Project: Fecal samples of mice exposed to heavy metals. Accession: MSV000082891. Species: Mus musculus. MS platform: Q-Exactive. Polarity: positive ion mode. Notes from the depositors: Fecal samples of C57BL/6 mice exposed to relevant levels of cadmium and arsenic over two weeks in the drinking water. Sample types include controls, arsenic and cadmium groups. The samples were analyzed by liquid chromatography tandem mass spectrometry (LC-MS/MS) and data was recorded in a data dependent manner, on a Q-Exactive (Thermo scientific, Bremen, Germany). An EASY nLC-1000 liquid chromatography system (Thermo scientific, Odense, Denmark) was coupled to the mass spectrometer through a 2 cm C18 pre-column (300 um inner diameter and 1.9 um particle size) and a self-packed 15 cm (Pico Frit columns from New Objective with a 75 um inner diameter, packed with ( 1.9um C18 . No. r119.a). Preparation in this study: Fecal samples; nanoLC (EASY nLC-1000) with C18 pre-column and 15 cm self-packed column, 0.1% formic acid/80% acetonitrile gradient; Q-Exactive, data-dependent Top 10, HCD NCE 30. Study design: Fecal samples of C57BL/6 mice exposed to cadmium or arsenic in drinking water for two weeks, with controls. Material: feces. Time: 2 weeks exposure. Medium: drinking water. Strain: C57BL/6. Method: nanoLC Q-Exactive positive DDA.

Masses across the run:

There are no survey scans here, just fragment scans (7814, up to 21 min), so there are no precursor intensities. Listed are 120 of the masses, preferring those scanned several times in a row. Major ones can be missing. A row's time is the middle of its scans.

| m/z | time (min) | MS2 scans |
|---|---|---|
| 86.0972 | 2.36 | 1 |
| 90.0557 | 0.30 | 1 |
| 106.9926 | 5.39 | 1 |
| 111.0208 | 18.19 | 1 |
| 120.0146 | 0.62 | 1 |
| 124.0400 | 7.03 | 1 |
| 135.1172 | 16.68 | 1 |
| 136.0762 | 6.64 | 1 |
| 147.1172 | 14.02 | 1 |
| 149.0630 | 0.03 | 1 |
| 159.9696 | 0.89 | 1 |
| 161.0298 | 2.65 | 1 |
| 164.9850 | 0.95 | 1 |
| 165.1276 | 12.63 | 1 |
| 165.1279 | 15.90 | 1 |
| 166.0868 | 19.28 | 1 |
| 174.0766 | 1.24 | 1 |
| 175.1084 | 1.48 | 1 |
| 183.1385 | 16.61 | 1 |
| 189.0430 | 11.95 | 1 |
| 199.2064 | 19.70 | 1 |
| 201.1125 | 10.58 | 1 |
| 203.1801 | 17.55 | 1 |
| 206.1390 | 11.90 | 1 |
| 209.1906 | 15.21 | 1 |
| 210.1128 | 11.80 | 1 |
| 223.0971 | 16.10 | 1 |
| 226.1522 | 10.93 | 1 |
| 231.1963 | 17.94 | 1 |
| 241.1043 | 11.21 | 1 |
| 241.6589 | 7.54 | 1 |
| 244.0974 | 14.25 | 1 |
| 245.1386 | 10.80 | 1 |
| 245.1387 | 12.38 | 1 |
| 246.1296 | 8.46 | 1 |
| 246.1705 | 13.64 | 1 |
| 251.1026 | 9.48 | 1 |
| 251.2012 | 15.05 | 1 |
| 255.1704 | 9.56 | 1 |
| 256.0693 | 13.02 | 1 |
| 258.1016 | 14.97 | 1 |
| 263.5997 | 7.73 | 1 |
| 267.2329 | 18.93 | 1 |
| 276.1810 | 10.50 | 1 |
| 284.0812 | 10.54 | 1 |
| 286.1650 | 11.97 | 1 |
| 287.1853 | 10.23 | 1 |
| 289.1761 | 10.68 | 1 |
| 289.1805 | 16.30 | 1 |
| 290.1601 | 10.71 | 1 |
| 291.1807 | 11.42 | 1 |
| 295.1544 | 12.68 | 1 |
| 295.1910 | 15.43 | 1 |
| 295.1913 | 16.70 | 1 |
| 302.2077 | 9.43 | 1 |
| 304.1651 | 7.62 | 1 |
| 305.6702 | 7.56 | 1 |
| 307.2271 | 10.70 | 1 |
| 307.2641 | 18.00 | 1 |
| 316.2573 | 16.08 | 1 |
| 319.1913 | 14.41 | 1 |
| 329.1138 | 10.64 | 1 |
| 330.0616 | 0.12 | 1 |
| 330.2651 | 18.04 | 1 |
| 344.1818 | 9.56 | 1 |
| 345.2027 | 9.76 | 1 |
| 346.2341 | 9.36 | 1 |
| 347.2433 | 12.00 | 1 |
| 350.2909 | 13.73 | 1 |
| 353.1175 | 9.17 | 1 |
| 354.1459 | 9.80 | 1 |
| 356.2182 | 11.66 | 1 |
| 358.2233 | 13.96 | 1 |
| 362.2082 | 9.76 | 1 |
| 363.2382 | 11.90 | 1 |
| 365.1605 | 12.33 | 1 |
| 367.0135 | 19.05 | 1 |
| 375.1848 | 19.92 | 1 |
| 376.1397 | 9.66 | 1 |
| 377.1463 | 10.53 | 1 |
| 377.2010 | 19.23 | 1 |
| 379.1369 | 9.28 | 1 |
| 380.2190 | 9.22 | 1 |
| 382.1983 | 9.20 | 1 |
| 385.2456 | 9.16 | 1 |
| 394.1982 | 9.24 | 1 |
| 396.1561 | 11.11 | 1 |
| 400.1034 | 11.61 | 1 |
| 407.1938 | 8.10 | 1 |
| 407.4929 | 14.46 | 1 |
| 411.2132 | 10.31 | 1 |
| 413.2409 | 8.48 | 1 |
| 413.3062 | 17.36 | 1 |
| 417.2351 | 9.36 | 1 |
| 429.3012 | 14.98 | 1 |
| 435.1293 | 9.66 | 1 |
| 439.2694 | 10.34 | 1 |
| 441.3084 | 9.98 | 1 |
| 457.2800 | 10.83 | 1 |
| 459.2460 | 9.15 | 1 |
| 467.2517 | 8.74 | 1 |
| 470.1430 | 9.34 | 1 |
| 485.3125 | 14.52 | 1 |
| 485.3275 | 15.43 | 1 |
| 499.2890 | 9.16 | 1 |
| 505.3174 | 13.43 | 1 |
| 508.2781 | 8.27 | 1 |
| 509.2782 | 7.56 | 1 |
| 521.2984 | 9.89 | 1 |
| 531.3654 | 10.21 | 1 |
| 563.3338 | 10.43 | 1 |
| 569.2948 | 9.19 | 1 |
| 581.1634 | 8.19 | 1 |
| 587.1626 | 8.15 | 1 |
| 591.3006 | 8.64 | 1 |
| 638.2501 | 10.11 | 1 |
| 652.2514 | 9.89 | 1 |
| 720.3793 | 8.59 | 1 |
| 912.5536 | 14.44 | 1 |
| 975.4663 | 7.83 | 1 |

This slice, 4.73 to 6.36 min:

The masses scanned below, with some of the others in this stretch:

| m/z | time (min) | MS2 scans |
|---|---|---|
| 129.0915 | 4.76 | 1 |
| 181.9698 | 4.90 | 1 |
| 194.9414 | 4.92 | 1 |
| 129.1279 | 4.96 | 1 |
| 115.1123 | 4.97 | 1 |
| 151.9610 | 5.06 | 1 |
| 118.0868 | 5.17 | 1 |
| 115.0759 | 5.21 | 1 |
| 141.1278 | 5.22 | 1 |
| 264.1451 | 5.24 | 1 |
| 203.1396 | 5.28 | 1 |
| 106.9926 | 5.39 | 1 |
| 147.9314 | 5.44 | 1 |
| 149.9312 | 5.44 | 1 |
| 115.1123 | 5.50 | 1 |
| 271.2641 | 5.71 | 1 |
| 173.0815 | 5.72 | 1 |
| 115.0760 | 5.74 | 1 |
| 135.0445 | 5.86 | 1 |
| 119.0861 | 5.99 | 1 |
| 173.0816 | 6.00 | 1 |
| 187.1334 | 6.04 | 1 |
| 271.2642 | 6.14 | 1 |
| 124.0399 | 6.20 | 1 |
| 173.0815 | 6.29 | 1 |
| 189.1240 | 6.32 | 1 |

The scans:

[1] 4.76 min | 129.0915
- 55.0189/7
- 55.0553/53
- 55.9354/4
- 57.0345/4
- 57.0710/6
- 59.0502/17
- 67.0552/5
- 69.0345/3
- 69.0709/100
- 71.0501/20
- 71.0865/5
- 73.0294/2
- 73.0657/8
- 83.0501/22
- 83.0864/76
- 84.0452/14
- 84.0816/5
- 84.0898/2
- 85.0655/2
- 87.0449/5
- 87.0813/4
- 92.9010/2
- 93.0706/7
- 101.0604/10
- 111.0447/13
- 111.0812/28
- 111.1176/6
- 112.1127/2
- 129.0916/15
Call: Ion C7H13O2+, likely [M+H]+ of C7H12O2; structure open.
Peak formulas, by exact mass:
  m/z 129.0916 precursor
  m/z 111.0812 C7H11O+ loss of H2O
  m/z 101.0604 C5H9O2+ loss of C2H4
  m/z 93.0706 C7H9+ loss of 2 H2O
  m/z 87.0813 C5H11O+ loss of C2H2O
  m/z 87.0449 C4H7O2+ loss of C3H6
  m/z 83.0864 C6H11+ loss of CH2O2
  m/z 83.0501 C5H7O+ loss of C2H6O
  m/z 73.0657 C4H9O+ loss of C3H4O
  m/z 71.0865 C5H11+ loss of C2H2O2
  m/z 71.0501 C4H7O+ loss of C3H6O
  m/z 69.0709 C5H9+ loss of C2H4O2
  m/z 67.0552 C5H7+ loss of C2H6O2
  m/z 59.0502 C3H7O+ loss of C4H6O
  m/z 57.0710 C4H9+ loss of C3H4O2
  m/z 55.0553 C4H7+ loss of C3H6O2
  m/z 55.0189 C3H3O+ loss of C4H10O

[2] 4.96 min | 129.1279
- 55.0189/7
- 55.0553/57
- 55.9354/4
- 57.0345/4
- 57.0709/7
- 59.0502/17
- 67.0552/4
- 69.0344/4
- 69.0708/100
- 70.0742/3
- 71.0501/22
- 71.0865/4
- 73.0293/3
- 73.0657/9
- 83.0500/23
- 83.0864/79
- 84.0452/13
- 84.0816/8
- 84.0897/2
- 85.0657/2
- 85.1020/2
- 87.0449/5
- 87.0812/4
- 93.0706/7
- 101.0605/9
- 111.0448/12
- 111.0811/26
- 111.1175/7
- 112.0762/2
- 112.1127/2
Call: Ion C8H17O+, likely [M+H]+ of C8H16O; structure open.
Chance of each structure for C8H16O [M+H]+:
  1-Octen-3-ol, C=CC(O)CCCCC: 0.11
  3,4-dimethylhexanal, CCC(C)C(C)CC=O: 0.03
  something else: 0.86
Peak formulas, by exact mass:
  m/z 111.1175 C8H15+ loss of H2O
  m/z 87.0812 C5H11O+ loss of C3H6
  m/z 83.0864 C6H11+ loss of C2H6O
  m/z 73.0657 C4H9O+ loss of C4H8
  m/z 71.0501 C4H7O+ loss of C4H10
  m/z 69.0708 C5H9+ loss of C3H8O
  m/z 67.0552 C5H7+
  m/z 59.0502 C3H7O+ loss of C5H10
  m/z 57.0709 C4H9+ loss of C4H8O
  m/z 55.0553 C4H7+ loss of C4H10O

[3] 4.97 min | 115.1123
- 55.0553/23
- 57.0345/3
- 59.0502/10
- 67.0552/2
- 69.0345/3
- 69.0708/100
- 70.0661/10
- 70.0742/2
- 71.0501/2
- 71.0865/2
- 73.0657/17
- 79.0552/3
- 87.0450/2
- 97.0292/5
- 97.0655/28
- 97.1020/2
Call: Ion C7H15O+, likely [M+H]+ of C7H14O; structure open.
Peak formulas, by exact mass:
  m/z 73.0657 C4H9O+ loss of C3H6
  m/z 69.0708 C5H9+ loss of C2H6O
  m/z 59.0502 C3H7O+ loss of C4H8
  m/z 55.0553 C4H7+ loss of C3H8O

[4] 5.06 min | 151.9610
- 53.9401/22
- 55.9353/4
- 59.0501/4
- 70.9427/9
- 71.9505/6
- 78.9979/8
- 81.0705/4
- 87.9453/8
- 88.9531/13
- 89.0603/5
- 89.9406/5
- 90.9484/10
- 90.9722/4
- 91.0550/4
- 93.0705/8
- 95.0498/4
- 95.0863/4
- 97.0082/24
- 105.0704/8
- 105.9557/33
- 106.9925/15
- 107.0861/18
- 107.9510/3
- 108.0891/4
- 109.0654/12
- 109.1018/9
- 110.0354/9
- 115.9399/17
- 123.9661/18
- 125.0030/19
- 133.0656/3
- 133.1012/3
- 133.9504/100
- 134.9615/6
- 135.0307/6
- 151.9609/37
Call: Losses from the precursor: H2O to 133.9504, CO to 123.9661, 2 H2O to 115.9399, CH2O2 to 105.9557. No confident formula. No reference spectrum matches.

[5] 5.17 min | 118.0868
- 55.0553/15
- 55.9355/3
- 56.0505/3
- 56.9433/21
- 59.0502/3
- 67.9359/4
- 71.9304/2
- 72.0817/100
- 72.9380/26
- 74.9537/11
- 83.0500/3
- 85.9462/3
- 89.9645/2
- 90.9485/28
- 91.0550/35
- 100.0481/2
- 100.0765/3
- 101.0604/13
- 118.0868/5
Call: Ion formula C5H12NO2+; adduct and structure open.
Peak formulas, by exact mass:
  m/z 118.0868 precursor
  m/z 101.0604 C5H9O2+ loss of NH3
  m/z 72.0817 C4H10N+ loss of CH2O2
  m/z 55.0553 C4H7+ loss of CH5NO2

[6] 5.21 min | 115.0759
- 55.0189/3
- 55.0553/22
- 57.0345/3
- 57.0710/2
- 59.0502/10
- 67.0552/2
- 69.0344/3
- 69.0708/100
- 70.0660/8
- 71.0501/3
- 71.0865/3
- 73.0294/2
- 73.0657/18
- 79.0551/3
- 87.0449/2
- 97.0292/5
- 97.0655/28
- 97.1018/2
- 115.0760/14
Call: Ion C6H11O2+, likely [M+H]+ of C6H10O2; structure open. Likely class: Lactones.
Peak formulas, by exact mass:
  m/z 115.0760 precursor
  m/z 97.0655 C6H9O+ loss of H2O
  m/z 73.0657 C4H9O+ loss of C2H2O
  m/z 69.0708 C5H9+ loss of CH2O2
  m/z 59.0502 C3H7O+ loss of C3H4O
  m/z 55.0553 C4H7+ loss of C2H4O2

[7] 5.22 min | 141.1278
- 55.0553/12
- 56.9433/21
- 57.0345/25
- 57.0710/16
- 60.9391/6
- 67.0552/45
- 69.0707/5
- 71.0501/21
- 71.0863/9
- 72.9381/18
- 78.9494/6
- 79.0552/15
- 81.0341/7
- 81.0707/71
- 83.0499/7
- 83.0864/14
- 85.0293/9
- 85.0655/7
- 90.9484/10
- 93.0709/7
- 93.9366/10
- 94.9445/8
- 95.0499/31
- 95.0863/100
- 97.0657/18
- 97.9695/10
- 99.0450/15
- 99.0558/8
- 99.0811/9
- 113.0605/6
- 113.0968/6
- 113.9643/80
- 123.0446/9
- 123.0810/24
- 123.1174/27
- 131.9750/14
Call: Ion C9H17O+, likely [M+H]+ of C9H16O; structure open.
Peak formulas, by exact mass:
  m/z 123.1174 C9H15+ loss of H2O
  m/z 113.0968 C7H13O+ loss of C2H4
  m/z 99.0811 C6H11O+ loss of C3H6
  m/z 97.0657 C6H9O+ loss of C3H8
  m/z 95.0863 C7H11+ loss of C2H6O
  m/z 93.0709 C7H9+
  m/z 85.0655 C5H9O+ loss of C4H8
  m/z 83.0864 C6H11+ loss of C3H6O
  m/z 83.0499 C5H7O+ loss of C4H10
  m/z 81.0707 C6H9+ loss of C3H8O
  m/z 79.0552 C6H7+
  m/z 71.0863 C5H11+ loss of C4H6O
  m/z 71.0501 C4H7O+ loss of C5H10
  m/z 69.0707 C5H9+ loss of C4H8O
  m/z 67.0552 C5H7+ loss of C4H10O
  m/z 57.0710 C4H9+ loss of C5H8O
  m/z 57.0345 C3H5O+ loss of C6H12
  m/z 55.0553 C4H7+ loss of C5H10O

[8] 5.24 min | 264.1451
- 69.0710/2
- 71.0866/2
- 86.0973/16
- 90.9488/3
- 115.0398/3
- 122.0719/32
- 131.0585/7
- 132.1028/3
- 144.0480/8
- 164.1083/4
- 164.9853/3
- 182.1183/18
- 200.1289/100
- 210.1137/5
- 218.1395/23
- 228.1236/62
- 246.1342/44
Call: Ion C11H22NO6+, likely [M+H]+ of C11H21NO6; structure open. Likely class: Carboxylic acids and derivatives.
Chance of each structure for C11H21NO6 [M+H]+:
  CC(C)CC(NCC(=O)C(O)C(O)CO)C(=O)O: 0.11
  CC(C)CC(NCC1(O)OCC(O)C1O)C(=O)O (in silico): 0.06
  something else: 0.83
Peak formulas, by exact mass:
  m/z 246.1342 C11H20NO5+ loss of H2O
  m/z 228.1236 C11H18NO4+ loss of 2 H2O
  m/z 218.1395 C10H20NO4+ loss of CH2O2
  m/z 210.1137 C11H16NO3+ loss of 3 H2O
  m/z 200.1289 C10H18NO3+ loss of CH2O2 + H2O
  m/z 182.1183 C10H16NO2+
  m/z 86.0973 C5H12N+ loss of C6H10O6

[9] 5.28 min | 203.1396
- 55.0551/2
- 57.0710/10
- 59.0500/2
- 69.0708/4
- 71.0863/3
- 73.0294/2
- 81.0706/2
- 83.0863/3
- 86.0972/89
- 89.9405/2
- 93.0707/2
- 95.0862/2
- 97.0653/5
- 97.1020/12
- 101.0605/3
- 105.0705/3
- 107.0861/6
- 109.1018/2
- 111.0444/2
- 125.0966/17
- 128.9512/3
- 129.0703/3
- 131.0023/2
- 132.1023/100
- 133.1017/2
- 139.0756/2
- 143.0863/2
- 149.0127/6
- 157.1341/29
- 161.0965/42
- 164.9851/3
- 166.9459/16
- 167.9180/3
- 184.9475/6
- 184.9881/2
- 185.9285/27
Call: Ion C9H19N2O3+, likely [M+H]+ of C9H18N2O3; structure open. Likely class: Carboxylic acids and derivatives.
Chance of each structure for C9H18N2O3 [M+H]+:
  Ala-Leu, CC(C)CC(NC(=O)C(C)N)C(=O)O: 0.35
  Ala-Ile, CCC(C)C(NC(=O)C(C)N)C(=O)O: 0.30
  something else: 0.35
Peak formulas, by exact mass:
  m/z 157.1341 C8H17N2O+ loss of CH2O2
  m/z 132.1023 C6H14NO2+ loss of C3H5NO
  m/z 125.0966 C8H13O+ loss of CH6N2O2
  m/z 107.0861 C8H11+
  m/z 97.1020 C7H13+ loss of C2H6N2O3
  m/z 97.0653 C6H9O+ loss of C3H10N2O2
  m/z 86.0972 C5H12N+ loss of C4H7NO3
  m/z 57.0710 C4H9+ loss of C5H10N2O3

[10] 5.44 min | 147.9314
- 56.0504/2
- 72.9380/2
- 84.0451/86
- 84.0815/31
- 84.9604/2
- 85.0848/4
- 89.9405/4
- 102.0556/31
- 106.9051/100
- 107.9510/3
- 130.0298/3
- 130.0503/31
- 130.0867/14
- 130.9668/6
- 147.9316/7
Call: No confident formula. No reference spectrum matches.

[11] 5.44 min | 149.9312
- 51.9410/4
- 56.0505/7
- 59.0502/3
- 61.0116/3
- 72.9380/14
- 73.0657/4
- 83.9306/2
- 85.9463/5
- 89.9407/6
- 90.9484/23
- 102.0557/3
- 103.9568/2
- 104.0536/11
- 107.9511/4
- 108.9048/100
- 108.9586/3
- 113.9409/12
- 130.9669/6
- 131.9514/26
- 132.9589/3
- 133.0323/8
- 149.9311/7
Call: Likely inorganic or metal-containing ion.

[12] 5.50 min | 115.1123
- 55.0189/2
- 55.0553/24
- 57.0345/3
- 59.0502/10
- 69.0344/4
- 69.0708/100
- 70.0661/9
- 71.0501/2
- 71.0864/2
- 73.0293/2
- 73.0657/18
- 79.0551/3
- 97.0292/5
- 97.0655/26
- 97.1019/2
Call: Ion C7H15O+, likely [M+H]+ of C7H14O; structure open.
Peak formulas, by exact mass:
  m/z 73.0657 C4H9O+ loss of C3H6
  m/z 69.0708 C5H9+ loss of C2H6O
  m/z 59.0502 C3H7O+ loss of C4H8
  m/z 55.0553 C4H7+ loss of C3H8O

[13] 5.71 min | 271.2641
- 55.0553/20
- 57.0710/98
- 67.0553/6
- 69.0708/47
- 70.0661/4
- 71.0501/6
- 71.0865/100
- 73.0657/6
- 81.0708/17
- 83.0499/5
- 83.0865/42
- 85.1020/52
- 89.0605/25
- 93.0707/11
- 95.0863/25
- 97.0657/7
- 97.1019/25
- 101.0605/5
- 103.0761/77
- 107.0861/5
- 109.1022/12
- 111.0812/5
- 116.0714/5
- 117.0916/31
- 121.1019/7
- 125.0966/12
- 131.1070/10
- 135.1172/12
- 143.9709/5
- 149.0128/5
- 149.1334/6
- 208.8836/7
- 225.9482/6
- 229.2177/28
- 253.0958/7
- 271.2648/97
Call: Ion C17H35O2+, likely [M+H]+ of C17H34O2; structure open. Likely class: Fatty Acyls.
Chance of each structure for C17H34O2 [M+H]+:
  Methyl hexadecanoate, CCCCCCCCCCCCCCCC(=O)OC: 0.38
  something else: 0.62
Peak formulas, by exact mass:
  m/z 271.2648 precursor
  m/z 229.2177 C14H29O2+ loss of C3H6
  m/z 149.1334 C11H17+
  m/z 135.1172 C10H15+
  m/z 131.1070 C7H15O2+ loss of C10H20
  m/z 125.0966 C8H13O+
  m/z 121.1019 C9H13+
  m/z 117.0916 C6H13O2+ loss of C11H22
  m/z 111.0812 C7H11O+
  m/z 109.1022 C8H13+
  m/z 107.0861 C8H11+
  m/z 103.0761 C5H11O2+ loss of C12H24
  m/z 101.0605 C5H9O2+ loss of C12H26
  m/z 97.1019 C7H13+ loss of C10H22O2
  m/z 97.0657 C6H9O+
  m/z 95.0863 C7H11+
  m/z 93.0707 C7H9+
  m/z 85.1020 C6H13+ loss of C11H22O2
  m/z 83.0865 C6H11+ loss of C11H24O2
  m/z 83.0499 C5H7O+
  m/z 81.0708 C6H9+
  m/z 73.0657 C4H9O+ loss of C13H26O
  m/z 71.0865 C5H11+
  m/z 71.0501 C4H7O+
  m/z 69.0708 C5H9+
  m/z 67.0553 C5H7+
  m/z 57.0710 C4H9+
  m/z 55.0553 C4H7+

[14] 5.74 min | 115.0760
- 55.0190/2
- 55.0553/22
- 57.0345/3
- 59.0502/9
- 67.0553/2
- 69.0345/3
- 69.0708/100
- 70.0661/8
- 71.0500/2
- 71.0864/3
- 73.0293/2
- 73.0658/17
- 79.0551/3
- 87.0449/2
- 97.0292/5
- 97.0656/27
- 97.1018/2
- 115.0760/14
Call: Ion C6H11O2+, likely [M+H]+ of C6H10O2; structure open. Likely class: Lactones.
Peak formulas, by exact mass:
  m/z 115.0760 precursor
  m/z 97.0656 C6H9O+ loss of H2O
  m/z 73.0658 C4H9O+ loss of C2H2O
  m/z 69.0708 C5H9+ loss of CH2O2
  m/z 59.0502 C3H7O+ loss of C3H4O
  m/z 55.0553 C4H7+ loss of C2H4O2

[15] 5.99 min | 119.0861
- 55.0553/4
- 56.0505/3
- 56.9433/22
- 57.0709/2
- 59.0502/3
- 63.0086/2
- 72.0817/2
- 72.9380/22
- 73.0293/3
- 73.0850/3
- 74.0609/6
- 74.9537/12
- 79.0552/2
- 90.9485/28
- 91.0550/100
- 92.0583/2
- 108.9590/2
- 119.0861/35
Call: Ion formula C9H11+; adduct and structure open. May be an in-source fragment.
Peak formulas, by exact mass:
  m/z 119.0861 precursor
  m/z 91.0550 C7H7+ loss of C2H4
  m/z 55.0553 C4H7+ loss of C5H4

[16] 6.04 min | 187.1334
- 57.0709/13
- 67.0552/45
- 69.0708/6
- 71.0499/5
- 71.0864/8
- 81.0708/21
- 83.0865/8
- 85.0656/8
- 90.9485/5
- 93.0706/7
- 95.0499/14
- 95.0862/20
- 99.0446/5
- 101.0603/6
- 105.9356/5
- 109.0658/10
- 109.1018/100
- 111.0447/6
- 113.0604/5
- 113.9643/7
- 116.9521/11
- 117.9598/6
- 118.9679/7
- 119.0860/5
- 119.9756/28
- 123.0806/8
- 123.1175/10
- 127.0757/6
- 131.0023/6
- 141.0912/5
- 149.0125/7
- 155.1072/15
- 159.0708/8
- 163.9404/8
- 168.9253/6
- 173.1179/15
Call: Ion C10H19O3+, likely [M+H]+ of C10H18O3; structure open.
Peak formulas, by exact mass:
  m/z 173.1179 C9H17O3+ loss of CH2
  m/z 155.1072 C9H15O2+ loss of CH4O
  m/z 141.0912 C8H13O2+ loss of C2H6O
  m/z 127.0757 C7H11O2+ loss of C3H8O
  m/z 123.1175 C9H15+ loss of CH2O2 + H2O
  m/z 123.0806 C8H11O+
  m/z 119.0860 C9H11+
  m/z 113.0604 C6H9O2+ loss of C4H10O
  m/z 109.1018 C8H13+ loss of C2H6O3
  m/z 109.0658 C7H9O+
  m/z 101.0603 C5H9O2+ loss of C5H10O
  m/z 99.0446 C5H7O2+ loss of C5H12O
  m/z 95.0862 C7H11+ loss of C3H8O3
  m/z 95.0499 C6H7O+
  m/z 93.0706 C7H9+
  m/z 85.0656 C5H9O+ loss of C5H10O2
  m/z 83.0865 C6H11+ loss of C4H8O3
  m/z 81.0708 C6H9+ loss of C4H10O3
  m/z 71.0864 C5H11+ loss of C5H8O3
  m/z 71.0499 C4H7O+ loss of C6H12O2
  m/z 69.0708 C5H9+ loss of C5H10O3
  m/z 67.0552 C5H7+ loss of C5H12O3
  m/z 57.0709 C4H9+ loss of C6H10O3

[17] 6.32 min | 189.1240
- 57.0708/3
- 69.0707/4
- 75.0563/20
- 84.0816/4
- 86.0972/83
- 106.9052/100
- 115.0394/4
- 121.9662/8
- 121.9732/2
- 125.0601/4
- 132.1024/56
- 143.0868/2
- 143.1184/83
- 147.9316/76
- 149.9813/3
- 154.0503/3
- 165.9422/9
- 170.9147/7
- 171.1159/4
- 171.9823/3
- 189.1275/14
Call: Ion C8H17N2O3+, likely [M+H]+ of C8H16N2O3; structure open. Likely class: Carboxylic acids and derivatives.
Peak formulas, by exact mass:
  m/z 143.1184 C7H15N2O+ loss of CH2O2
  m/z 132.1024 C6H14NO2+ loss of C2H3NO
  m/z 86.0972 C5H12N+ loss of C3H5NO3
  m/z 84.0816 C5H10N+ loss of C3H7NO3
  m/z 75.0563 C2H7N2O+ loss of C6H10O2

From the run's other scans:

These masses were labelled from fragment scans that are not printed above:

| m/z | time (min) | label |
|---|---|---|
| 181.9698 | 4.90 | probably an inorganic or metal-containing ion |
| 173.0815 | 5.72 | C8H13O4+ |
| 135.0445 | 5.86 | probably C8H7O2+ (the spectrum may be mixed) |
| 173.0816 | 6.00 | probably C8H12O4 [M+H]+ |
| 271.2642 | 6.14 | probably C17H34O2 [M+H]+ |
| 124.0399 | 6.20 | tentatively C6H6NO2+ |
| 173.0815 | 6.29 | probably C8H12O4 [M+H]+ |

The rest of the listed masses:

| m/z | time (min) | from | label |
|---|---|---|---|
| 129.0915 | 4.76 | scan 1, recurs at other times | probably C7H12O2 [M+H]+ (perhaps background, or a peak's tail) |
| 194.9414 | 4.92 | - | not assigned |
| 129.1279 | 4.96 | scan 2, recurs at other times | probably C8H16O [M+H]+ (perhaps background, or a peak's tail) |
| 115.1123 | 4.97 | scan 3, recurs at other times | probably C7H14O [M+H]+ (perhaps background, or a peak's tail) |
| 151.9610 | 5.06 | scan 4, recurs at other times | not assigned (perhaps background, or a peak's tail) |
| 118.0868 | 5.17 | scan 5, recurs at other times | C5H12NO2+ (perhaps background, or a peak's tail) |
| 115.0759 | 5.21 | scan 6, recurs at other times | probably C6H10O2 [M+H]+ (perhaps background, or a peak's tail) |
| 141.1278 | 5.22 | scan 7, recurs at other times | probably C9H16O [M+H]+ (perhaps background, or a peak's tail) |
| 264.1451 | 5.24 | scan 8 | probably C11H21NO6 [M+H]+ |
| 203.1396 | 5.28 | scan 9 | probably C9H18N2O3 [M+H]+ |
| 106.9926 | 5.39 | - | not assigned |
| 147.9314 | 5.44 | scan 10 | not assigned |
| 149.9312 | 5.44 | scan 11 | probably an inorganic or metal-containing ion |
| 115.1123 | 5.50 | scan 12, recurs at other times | probably C7H14O [M+H]+ (perhaps background, or a peak's tail) |
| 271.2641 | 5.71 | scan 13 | probably C17H34O2 [M+H]+ |
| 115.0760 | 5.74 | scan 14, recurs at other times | probably C6H10O2 [M+H]+ (perhaps background, or a peak's tail) |
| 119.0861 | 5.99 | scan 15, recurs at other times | probably C9H11+ (perhaps background, or a peak's tail) |
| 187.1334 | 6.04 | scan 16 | probably C10H18O3 [M+H]+ |
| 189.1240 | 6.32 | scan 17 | probably C8H16N2O3 [M+H]+ |